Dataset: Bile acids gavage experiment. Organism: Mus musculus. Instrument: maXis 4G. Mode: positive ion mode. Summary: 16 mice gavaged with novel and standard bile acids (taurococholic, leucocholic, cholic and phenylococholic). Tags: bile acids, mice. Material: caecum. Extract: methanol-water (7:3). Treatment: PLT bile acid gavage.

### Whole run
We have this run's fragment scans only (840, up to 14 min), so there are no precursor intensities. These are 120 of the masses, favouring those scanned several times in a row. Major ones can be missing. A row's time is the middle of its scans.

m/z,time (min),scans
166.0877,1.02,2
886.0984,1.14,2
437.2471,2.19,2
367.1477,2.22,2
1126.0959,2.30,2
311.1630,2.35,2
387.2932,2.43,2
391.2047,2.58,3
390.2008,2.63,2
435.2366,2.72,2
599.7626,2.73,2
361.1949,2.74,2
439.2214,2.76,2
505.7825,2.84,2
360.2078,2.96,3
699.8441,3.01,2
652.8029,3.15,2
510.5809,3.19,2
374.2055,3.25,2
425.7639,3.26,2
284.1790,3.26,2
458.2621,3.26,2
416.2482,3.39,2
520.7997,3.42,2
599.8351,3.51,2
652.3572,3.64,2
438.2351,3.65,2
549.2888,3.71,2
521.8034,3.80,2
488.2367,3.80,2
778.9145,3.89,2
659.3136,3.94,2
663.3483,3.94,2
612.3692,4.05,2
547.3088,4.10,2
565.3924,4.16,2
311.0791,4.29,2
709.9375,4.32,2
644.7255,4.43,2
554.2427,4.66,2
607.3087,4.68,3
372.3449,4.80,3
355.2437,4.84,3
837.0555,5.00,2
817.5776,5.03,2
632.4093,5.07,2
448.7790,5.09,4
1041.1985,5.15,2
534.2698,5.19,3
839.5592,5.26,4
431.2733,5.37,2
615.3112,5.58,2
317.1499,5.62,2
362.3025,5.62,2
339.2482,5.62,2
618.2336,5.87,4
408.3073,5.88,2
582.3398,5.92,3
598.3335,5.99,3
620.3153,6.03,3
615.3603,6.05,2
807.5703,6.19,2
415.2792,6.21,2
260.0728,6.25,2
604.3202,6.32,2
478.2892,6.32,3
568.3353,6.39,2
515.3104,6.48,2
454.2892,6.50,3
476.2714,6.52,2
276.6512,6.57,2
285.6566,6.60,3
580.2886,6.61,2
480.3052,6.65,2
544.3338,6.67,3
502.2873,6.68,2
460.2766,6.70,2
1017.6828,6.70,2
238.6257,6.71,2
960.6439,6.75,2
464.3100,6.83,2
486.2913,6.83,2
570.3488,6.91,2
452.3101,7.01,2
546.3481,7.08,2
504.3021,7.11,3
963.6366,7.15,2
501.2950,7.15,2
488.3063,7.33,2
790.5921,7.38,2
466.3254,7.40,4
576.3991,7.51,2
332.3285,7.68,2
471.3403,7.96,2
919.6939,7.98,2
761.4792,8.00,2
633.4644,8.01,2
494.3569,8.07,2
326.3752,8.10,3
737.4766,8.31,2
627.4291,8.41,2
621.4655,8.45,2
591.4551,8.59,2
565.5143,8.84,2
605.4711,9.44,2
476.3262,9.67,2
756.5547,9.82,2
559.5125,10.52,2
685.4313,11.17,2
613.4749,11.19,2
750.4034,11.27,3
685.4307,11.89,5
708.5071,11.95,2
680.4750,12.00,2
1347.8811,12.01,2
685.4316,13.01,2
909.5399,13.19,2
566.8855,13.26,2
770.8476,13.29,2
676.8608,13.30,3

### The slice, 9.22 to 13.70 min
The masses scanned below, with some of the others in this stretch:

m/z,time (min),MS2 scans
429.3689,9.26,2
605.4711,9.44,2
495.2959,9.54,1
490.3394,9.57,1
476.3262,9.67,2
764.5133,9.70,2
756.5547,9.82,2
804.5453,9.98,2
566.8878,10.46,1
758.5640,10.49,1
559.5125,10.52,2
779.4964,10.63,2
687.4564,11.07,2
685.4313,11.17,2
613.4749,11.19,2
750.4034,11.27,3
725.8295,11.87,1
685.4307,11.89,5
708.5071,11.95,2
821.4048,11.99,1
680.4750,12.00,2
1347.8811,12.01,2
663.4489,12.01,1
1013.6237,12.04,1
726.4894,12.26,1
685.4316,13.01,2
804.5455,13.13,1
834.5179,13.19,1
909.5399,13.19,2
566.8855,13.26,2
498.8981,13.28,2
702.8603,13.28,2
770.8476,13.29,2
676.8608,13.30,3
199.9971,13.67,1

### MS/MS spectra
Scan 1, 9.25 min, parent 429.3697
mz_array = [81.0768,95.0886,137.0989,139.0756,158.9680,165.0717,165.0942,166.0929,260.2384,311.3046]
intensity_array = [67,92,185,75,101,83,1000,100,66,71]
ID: Ion formula probably C29H49O2+. A better scan would help confirm this. Some main peaks are unassigned, so the spectrum may be mixed.

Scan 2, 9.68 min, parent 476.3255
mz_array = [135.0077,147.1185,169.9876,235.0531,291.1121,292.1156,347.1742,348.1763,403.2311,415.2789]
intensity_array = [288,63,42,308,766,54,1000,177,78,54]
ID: Composition C28H47NO3P+; not identified further. A better scan would help confirm this.

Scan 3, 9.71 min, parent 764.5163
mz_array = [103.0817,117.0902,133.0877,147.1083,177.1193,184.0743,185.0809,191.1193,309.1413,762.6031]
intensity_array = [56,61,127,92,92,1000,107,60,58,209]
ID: Ion formula probably C43H75NO8P+.
Assigned peaks: 117.0902 = C6H13O2+; 184.0743 = C5H15NO4P+; 185.0809 = C9H13O4+

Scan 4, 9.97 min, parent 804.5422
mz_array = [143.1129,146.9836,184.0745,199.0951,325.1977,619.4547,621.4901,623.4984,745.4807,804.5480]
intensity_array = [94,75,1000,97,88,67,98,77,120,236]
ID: Ion formula probably C44H80NNaO8P+. A better scan would help confirm this.
Assigned peaks: 146.9836 = C4H4O4P+; 199.0951 = C8H16NaO4+; 325.1977 = C16H30NaO5+; 621.4901 = C41H65O4+; 745.4807 = C41H71NaO8P+; 804.5480 = C44H80NNaO8P+ (precursor)

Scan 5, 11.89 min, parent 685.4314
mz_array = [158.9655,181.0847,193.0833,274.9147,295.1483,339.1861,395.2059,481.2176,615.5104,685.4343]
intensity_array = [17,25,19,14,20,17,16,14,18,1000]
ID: Composition C42H63NaO4P+; not identified further. This ion alone may not settle the call.

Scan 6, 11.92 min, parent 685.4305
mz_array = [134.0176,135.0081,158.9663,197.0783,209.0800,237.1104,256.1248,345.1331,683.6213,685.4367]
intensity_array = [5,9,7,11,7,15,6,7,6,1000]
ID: Ion formula probably C42H63NaO4P+. This ion alone may not settle the call.

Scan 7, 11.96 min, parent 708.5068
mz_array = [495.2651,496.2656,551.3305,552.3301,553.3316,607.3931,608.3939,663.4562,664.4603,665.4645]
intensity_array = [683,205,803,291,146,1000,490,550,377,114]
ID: Precursor loses C2H7N to 663.4562. Candidate ion formulas, none certain: C44H71NO4P+, score 0.08. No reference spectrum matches.

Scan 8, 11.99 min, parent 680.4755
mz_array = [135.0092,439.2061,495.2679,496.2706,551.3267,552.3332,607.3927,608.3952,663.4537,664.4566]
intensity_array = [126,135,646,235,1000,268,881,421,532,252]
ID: Ion formula probably C42H67NO4P+.

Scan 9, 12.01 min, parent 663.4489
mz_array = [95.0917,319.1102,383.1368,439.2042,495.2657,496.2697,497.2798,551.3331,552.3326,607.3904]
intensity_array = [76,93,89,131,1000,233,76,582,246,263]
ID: Likely Tris(2,4-di-tert-butylphenyl)phosphate, CC(C)(C)c1ccc(OP(=O)(Oc2ccc(C(C)(C)C)cc2C(C)(C)C)Oc2ccc(C(C)(C)C)cc2C(C)(C)C)c(C(C)(C)C)c1 (C42H63O4P, [M+H]+).
Assigned peaks: 319.1102 = C17H20O4P+; 439.2042 = C26H32O4P+; 495.2657 = C30H40O4P+; 607.3904 = C38H56O4P+
Structure candidates for C42H63O4P [M+H]+, most likely first: Tris(2,4-di-tert-butylphenyl)phosphate, CC(C)(C)c1ccc(OP(=O)(Oc2ccc(C(C)(C)C)cc2C(C)(C)C)Oc2ccc(C(C)(C)C)cc2C(C)(C)C)c(C(C)(C)C)c1 (80%); not listed (20%)

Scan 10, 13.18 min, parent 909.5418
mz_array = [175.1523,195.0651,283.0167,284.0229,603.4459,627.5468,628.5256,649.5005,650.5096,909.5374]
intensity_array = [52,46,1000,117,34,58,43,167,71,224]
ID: Likely formula C47H83O13P ([M+Na]+, ion C47H83NaO13P+).
Assigned peaks: 195.0651 = C10H11O4+; 649.5005 = C37H70NaO7+; 909.5374 = C47H83NaO13P+ (precursor)

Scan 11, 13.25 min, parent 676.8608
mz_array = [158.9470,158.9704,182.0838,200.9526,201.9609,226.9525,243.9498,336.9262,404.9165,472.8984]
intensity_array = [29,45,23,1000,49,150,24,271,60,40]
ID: Likely inorganic or metal-containing ion.

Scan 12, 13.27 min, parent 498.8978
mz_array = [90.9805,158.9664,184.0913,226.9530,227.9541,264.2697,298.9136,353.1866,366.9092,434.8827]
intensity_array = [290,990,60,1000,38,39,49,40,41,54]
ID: Likely salt cluster ion.

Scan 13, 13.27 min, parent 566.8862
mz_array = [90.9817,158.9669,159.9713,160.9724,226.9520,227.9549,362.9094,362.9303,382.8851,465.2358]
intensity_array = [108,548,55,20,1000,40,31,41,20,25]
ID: Likely salt cluster ion.

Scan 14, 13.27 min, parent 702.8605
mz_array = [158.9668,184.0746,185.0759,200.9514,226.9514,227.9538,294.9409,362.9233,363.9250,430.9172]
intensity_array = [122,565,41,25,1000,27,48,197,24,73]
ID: Likely salt cluster ion. A better scan would help confirm this.

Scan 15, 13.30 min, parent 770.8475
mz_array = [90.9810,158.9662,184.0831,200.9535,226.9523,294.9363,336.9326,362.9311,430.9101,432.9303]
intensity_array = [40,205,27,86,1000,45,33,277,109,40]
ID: Likely salt cluster ion. A better scan would help confirm this.

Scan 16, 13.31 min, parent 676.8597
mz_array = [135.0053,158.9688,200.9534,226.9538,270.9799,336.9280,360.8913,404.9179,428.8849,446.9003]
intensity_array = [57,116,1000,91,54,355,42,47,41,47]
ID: Likely inorganic or metal-containing ion.

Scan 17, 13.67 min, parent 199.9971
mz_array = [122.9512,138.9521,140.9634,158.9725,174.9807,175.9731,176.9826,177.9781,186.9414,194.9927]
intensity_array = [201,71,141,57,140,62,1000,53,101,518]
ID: Likely inorganic or metal-containing ion.

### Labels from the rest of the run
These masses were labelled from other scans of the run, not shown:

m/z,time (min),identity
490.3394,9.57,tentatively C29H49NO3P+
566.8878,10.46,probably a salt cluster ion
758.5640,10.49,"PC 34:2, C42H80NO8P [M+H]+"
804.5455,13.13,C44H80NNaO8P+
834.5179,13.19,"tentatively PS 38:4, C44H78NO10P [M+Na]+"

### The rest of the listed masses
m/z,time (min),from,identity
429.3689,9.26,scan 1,tentatively C29H49O2+ (the spectrum may be mixed)
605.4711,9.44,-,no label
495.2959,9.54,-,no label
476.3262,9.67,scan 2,probably C28H47NO3P+
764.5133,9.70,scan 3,tentatively C43H75NO8P+
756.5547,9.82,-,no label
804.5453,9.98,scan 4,tentatively C44H80NNaO8P+
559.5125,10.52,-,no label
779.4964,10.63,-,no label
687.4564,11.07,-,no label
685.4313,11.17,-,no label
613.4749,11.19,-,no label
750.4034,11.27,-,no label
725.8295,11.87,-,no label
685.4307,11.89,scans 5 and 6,probably C42H63NaO4P+
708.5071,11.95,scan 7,no label
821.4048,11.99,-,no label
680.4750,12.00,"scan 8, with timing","probably [M+NH4]+ of the molecule that gives 663.4489 (likely Tris(2,4-di-tert-butylphenyl)phosphate), usually a lab contaminant"
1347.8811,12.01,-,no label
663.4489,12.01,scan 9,"likely Tris(2,4-di-tert-butylphenyl)phosphate, C42H63O4P [M+H]+, usually a lab contaminant"
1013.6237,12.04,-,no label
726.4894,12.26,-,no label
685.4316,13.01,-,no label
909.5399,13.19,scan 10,probably C47H83O13P [M+Na]+
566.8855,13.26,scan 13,probably a salt cluster ion
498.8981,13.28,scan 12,probably a salt cluster ion
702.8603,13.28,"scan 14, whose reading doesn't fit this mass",no label
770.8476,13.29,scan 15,probably a salt cluster ion
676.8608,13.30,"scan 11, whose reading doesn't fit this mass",no label
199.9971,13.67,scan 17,probably an inorganic or metal-containing ion

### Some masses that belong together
- At 12.01 min, 2 masses probably come from one molecule, likely Tris(2,4-di-tert-butylphenyl)phosphate (C42H63O4P), usually a lab contaminant: 663.4489 [M+H]+ and 680.4750 [M+NH4]+.